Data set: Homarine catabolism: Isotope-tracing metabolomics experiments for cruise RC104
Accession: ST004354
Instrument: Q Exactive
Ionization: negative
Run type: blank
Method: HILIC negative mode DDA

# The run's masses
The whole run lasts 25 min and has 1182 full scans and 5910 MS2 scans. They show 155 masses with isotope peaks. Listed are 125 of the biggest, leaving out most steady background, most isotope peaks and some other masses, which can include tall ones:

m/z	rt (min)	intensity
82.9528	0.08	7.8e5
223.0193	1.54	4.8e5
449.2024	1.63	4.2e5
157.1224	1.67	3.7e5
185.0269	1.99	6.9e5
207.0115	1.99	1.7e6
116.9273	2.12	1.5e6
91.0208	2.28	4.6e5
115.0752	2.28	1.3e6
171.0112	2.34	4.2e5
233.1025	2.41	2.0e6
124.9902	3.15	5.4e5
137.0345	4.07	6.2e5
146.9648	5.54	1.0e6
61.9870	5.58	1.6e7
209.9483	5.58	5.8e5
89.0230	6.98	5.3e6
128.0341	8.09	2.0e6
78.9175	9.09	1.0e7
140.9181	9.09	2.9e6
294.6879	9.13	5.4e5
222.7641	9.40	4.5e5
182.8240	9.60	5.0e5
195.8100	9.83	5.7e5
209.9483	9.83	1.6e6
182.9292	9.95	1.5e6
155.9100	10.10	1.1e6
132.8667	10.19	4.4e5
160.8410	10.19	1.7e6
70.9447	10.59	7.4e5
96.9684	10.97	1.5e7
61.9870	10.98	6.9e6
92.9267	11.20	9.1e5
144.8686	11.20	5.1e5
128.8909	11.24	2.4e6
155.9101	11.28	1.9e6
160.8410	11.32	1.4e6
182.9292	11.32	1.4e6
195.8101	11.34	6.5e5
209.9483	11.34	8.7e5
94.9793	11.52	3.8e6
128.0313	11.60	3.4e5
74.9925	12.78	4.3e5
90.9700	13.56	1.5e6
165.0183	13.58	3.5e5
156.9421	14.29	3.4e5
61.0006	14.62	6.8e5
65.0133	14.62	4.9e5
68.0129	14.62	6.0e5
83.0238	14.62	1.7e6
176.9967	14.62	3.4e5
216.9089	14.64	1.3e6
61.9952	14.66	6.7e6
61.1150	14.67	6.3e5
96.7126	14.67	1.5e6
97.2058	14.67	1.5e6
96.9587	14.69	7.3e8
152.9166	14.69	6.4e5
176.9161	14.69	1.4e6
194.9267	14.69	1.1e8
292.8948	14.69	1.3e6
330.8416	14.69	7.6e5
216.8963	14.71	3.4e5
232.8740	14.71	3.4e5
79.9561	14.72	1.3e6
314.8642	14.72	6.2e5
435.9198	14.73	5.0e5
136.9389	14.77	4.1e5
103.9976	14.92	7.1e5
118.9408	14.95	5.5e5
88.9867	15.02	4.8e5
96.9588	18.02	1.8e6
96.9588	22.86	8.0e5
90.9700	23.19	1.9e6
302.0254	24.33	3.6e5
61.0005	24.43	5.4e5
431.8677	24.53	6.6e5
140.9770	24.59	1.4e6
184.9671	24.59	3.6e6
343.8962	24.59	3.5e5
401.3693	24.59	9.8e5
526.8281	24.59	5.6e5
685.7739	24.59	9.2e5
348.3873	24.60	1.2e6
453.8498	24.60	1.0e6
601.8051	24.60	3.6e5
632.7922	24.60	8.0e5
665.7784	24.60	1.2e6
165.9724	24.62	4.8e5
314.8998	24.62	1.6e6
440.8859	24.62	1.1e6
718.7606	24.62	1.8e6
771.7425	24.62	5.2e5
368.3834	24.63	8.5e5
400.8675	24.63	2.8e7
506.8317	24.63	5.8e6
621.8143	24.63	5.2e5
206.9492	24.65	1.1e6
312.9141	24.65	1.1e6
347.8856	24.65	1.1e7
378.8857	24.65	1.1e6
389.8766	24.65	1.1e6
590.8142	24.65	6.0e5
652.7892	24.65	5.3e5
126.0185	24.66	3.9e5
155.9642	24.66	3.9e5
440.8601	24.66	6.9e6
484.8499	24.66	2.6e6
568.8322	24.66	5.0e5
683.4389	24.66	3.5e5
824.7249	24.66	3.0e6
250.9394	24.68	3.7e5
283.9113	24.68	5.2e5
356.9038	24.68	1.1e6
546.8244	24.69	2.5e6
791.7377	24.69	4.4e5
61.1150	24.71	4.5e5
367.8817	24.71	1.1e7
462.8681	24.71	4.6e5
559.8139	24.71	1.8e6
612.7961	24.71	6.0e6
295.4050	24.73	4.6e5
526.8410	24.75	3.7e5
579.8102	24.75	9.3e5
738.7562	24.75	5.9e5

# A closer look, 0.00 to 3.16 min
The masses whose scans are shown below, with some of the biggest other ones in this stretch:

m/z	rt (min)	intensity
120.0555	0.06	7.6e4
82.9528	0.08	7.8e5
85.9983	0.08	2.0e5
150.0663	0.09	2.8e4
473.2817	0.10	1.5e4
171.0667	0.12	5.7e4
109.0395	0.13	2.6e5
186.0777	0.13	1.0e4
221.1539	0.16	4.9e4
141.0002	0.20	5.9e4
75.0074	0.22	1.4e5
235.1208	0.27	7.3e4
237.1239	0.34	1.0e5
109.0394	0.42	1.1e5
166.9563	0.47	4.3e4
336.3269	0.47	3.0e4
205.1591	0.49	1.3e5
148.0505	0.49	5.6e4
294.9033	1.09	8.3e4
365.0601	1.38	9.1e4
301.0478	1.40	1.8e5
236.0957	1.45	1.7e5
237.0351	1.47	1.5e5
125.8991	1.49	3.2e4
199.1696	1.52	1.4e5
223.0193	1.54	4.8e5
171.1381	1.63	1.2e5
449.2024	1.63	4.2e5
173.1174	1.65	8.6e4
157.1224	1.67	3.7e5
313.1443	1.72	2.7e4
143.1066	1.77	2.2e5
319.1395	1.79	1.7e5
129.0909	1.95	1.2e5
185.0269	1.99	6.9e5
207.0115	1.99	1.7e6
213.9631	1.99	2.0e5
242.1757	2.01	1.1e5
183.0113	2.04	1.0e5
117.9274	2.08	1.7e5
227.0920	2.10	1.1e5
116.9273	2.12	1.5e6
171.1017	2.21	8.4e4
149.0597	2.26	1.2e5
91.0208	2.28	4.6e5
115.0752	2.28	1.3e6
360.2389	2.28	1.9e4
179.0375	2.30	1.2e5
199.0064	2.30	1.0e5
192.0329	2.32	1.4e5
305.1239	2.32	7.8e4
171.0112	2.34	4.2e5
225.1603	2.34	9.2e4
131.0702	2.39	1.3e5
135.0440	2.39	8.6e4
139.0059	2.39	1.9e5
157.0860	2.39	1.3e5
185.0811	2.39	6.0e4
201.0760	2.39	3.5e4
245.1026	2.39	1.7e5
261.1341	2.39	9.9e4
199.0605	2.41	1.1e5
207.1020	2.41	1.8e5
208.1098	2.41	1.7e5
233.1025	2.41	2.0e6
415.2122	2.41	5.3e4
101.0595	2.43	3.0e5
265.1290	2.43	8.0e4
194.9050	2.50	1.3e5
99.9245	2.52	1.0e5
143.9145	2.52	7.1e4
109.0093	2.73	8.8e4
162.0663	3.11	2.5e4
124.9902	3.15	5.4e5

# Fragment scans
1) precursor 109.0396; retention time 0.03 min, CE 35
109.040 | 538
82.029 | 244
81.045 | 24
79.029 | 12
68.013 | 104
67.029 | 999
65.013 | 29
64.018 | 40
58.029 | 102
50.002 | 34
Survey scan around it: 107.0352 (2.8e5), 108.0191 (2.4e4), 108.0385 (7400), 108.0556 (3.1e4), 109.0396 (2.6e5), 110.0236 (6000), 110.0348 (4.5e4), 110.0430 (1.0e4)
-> Losses from the precursor: HCN to 82.029, C2H2O to 67.029. No confident formula. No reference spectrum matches.

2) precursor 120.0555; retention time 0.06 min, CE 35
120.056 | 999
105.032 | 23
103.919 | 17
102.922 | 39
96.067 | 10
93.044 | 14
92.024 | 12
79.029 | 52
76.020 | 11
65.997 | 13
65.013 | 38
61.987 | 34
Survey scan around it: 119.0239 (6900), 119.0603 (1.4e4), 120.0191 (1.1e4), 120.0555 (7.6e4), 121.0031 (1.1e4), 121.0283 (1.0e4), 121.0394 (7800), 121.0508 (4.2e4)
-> Losses from the precursor: HCN to 93.044, C2H4 to 92.024. No confident formula. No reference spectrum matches.

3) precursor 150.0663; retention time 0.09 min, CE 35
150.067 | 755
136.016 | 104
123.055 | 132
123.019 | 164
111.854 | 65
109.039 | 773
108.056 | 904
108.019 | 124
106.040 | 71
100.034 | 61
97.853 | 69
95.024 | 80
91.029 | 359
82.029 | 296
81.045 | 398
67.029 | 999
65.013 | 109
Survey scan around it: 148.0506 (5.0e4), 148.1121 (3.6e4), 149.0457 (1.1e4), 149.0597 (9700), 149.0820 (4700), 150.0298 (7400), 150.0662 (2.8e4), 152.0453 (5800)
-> Losses from the precursor: HCN to 123.055, C2H2O to 108.056, C3H6 to 108.019. No confident formula. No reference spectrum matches.

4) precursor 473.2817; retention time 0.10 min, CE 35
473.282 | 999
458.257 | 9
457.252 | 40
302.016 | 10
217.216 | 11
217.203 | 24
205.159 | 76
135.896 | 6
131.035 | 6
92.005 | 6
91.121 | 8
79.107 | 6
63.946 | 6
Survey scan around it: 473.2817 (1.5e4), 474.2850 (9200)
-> Ion formula probably C28H42O4P-. This scan alone may not settle the call.

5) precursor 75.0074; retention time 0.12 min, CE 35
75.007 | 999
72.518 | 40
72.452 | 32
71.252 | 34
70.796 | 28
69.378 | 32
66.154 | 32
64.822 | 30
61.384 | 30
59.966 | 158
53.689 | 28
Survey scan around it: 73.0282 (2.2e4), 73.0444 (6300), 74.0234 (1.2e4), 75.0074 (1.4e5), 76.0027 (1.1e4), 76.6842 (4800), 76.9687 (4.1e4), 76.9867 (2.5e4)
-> Reads as inorganic or metal-containing ion. This scan alone may not settle the call.

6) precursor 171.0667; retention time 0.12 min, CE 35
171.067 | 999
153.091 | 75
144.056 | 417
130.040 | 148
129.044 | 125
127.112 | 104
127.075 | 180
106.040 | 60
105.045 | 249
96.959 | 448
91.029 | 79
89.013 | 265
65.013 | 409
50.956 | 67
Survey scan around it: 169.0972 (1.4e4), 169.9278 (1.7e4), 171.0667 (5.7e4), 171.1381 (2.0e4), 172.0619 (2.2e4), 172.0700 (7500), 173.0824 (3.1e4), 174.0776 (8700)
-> Ion formula probably C9H7N4-. The call may need more than this one scan.

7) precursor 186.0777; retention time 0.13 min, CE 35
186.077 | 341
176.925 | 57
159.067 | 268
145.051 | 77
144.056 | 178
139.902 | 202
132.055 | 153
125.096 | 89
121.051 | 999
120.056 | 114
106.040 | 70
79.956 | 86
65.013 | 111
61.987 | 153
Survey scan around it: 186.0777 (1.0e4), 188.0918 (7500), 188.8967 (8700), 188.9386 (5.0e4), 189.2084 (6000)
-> Ion formula probably C9H8N5-. This scan alone may not settle the call.

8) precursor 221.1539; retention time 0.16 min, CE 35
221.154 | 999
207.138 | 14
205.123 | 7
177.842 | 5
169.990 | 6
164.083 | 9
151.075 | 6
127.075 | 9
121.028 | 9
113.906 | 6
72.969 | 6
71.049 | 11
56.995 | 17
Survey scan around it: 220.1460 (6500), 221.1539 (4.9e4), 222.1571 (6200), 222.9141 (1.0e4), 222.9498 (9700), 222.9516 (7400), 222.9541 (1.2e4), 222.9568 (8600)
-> Ion formula probably C14H21O2-. This scan alone may not settle the call.

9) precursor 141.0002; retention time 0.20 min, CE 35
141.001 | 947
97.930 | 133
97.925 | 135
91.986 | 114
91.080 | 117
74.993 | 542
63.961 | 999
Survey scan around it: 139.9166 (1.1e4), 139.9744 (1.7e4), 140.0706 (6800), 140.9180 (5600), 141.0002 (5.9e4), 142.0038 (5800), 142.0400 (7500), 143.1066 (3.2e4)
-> Reads as inorganic or metal-containing ion. This scan alone may not settle the call.

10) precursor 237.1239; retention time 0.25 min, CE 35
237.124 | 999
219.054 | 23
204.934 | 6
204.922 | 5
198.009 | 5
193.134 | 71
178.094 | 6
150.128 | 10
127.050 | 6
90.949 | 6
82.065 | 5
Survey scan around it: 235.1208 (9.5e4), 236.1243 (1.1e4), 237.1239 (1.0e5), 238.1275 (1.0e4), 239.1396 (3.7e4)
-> Composition C12H17N2O3-; not identified further. This scan alone may not settle the call.

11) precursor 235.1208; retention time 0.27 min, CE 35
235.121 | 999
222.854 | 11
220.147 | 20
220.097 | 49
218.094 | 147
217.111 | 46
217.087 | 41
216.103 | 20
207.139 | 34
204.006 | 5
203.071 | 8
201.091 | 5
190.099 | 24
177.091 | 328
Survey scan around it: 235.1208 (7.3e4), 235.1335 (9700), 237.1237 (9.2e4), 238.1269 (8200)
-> Losses from the precursor: NH3 to 218.094, H2O to 217.111. No confident formula. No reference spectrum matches.

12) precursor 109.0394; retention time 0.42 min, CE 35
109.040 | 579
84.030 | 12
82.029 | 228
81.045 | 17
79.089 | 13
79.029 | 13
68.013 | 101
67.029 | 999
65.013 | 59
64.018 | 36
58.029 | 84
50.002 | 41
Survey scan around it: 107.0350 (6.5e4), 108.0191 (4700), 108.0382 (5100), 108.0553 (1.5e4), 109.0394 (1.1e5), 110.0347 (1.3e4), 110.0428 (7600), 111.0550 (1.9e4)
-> Losses from the precursor: HCN to 82.029, C2H2O to 67.029. No confident formula. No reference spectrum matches.

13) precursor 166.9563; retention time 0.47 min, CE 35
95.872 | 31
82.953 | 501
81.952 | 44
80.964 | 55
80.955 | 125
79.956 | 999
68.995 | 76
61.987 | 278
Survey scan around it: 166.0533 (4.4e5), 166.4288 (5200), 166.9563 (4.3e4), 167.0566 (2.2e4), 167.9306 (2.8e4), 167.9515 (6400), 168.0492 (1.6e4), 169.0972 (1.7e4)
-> Reads as inorganic or metal-containing ion.

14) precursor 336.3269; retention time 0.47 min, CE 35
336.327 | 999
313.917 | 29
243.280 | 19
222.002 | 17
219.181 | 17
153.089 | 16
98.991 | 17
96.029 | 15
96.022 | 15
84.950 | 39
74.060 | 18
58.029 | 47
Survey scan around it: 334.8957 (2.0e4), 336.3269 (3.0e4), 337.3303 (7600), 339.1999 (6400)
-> Ion formula probably C22H42NO-. This scan alone may not settle the call.

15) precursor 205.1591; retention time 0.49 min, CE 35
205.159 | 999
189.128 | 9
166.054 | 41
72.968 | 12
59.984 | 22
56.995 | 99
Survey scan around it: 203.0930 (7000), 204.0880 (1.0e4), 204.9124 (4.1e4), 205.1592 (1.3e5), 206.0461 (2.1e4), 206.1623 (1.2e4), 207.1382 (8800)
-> Ion formula probably C14H21O-. Possibly formed in the source.

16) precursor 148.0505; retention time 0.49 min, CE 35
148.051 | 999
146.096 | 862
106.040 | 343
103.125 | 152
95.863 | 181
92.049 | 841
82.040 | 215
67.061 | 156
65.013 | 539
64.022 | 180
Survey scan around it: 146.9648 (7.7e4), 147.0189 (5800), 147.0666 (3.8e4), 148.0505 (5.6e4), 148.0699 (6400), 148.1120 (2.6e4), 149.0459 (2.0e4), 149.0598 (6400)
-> Losses from the precursor: C2H2O to 106.040. No confident formula. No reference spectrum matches.

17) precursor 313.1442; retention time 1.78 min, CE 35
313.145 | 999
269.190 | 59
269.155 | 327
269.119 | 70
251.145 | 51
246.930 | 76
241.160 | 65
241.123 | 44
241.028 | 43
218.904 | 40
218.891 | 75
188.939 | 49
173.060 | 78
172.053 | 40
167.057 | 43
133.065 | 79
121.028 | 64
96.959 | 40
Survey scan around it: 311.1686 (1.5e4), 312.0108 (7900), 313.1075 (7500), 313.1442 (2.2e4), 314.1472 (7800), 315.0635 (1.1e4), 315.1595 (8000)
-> Ion formula probably C19H21O4-.

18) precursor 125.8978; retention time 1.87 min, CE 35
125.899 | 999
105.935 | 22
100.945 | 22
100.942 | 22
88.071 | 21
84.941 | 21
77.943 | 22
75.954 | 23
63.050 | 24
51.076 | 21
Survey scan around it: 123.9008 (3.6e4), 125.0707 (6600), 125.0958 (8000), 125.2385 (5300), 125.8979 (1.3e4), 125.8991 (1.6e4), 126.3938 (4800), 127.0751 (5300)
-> Reads as inorganic or metal-containing ion. The spectrum may be mixed.

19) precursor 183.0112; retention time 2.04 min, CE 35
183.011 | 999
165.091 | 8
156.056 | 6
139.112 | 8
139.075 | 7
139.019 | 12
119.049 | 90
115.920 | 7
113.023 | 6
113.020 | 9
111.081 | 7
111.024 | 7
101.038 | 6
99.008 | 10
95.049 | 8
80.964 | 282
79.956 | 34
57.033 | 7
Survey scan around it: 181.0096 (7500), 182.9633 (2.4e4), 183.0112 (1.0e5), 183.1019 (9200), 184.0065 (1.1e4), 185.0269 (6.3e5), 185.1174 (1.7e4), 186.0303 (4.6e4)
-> Composition C8H7O3S-; not identified further. Possibly formed in the source.

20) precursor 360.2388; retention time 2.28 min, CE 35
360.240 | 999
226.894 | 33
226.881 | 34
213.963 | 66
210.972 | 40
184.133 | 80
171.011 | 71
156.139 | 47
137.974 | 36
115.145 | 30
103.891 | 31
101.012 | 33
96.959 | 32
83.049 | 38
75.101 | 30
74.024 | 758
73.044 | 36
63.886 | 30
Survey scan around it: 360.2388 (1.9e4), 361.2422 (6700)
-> C18H34NO6-; most likely C18H35NO6 as [M-H]-. No structure assigned.

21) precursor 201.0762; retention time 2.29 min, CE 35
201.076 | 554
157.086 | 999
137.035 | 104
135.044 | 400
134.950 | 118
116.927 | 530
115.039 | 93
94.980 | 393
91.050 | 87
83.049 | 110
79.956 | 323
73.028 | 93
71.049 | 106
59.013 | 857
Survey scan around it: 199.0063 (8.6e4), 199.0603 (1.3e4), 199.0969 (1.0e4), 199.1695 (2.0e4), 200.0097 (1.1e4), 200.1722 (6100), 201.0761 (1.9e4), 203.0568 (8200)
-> Composition C9H13O5-; not identified further. This scan alone may not settle the call.

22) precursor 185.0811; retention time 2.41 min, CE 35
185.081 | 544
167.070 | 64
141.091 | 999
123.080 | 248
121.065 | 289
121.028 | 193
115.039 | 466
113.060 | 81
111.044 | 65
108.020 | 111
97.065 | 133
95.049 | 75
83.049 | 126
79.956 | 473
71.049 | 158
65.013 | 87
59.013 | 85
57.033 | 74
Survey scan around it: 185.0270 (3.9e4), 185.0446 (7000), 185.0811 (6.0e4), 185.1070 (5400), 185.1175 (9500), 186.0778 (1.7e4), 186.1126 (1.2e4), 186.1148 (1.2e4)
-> Losses from the precursor: CO2 to 141.091. Low-mass fragments fit 108.020 C4H2N3O-. No confident formula. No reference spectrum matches. The spectrum may be mixed.

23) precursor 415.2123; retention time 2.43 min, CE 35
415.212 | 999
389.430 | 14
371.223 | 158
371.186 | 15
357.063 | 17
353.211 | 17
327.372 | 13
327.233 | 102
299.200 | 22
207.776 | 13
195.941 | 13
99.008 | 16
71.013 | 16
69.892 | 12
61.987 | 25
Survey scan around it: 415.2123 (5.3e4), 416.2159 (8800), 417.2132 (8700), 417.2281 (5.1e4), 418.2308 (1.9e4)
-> Ion formula probably C24H31O6-.
Annotated peaks: m/z 327.233 C22H31O2- loss of C2O4; m/z 371.186 C22H27O5- loss of C2H4O; m/z 371.223 C23H31O4- loss of CO2; m/z 415.212 C24H31O6- precursor

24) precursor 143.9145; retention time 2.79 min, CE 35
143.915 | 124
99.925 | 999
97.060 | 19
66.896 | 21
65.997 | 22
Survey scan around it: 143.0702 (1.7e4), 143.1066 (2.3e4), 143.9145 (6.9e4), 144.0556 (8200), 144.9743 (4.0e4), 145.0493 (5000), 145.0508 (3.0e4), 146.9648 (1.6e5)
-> Reads as inorganic or metal-containing ion.

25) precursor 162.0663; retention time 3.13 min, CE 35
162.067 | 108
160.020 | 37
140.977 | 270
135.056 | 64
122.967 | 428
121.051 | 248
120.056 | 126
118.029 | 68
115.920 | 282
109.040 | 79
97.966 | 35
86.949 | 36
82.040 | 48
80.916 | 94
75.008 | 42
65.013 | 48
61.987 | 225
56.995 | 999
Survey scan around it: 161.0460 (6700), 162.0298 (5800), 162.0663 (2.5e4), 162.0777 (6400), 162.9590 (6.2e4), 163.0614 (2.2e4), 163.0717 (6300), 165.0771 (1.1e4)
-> Losses from the precursor: C2H2O to 120.056. Low-mass fragments fit 121.051 C4H9O4-. No confident formula. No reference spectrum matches.

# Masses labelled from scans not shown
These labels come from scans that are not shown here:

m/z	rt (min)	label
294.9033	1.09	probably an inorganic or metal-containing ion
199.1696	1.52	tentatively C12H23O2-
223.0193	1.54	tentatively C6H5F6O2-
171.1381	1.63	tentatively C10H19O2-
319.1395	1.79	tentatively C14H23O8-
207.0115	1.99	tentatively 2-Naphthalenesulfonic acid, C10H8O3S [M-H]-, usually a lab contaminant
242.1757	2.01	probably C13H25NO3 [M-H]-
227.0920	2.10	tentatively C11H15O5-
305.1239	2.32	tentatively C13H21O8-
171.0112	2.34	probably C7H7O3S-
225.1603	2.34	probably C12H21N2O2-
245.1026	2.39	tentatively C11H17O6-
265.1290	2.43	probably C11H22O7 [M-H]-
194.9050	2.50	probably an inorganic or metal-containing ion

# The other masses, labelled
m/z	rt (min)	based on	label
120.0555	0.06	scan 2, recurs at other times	unknown (perhaps background, or a peak's tail)
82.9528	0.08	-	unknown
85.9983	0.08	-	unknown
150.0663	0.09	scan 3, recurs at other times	unknown (perhaps background, or a peak's tail)
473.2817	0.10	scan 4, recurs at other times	tentatively C28H42O4P- (perhaps background, or a peak's tail)
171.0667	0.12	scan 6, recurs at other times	tentatively C9H7N4- (perhaps background, or a peak's tail)
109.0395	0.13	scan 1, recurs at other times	unknown (perhaps background, or a peak's tail)
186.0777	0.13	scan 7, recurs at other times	tentatively C9H8N5- (perhaps background, or a peak's tail)
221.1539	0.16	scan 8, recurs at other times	tentatively C14H21O2- (perhaps background, or a peak's tail)
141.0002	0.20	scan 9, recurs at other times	probably an inorganic or metal-containing ion (perhaps background, or a peak's tail)
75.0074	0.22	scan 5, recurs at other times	probably an inorganic or metal-containing ion (perhaps background, or a peak's tail)
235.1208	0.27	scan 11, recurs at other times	unknown (perhaps background, or a peak's tail)
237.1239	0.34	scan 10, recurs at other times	probably C12H17N2O3- (perhaps background, or a peak's tail)
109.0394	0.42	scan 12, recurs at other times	unknown (perhaps background, or a peak's tail)
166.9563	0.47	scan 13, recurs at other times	probably an inorganic or metal-containing ion (perhaps background, or a peak's tail)
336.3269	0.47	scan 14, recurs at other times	tentatively C22H42NO- (perhaps background, or a peak's tail)
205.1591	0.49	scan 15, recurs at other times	tentatively C14H21O- (perhaps background, or a peak's tail)
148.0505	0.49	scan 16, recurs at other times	unknown (perhaps background, or a peak's tail)
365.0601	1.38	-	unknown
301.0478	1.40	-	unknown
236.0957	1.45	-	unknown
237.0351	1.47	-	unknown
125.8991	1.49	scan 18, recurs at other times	probably an inorganic or metal-containing ion (perhaps background, or a peak's tail)
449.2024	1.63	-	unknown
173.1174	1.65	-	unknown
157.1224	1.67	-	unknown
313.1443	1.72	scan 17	tentatively C19H21O4-
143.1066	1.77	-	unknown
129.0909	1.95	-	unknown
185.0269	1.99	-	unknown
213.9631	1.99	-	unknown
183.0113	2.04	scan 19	probably C8H7O3S-
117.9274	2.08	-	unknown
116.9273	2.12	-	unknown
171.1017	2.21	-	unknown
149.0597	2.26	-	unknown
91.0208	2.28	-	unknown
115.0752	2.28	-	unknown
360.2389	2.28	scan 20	probably C18H35NO6 [M-H]-
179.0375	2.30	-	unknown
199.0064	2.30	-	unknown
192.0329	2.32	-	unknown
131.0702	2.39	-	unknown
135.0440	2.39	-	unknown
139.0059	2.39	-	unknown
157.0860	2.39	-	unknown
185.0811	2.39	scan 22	unknown
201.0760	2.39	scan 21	probably C9H13O5-
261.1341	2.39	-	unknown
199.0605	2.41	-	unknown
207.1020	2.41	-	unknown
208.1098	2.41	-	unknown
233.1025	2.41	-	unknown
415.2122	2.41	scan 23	tentatively C24H31O6-
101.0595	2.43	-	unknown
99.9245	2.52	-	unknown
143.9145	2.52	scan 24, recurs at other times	probably an inorganic or metal-containing ion (perhaps background, or a peak's tail)
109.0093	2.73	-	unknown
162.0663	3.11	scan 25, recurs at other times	unknown (perhaps background, or a peak's tail)
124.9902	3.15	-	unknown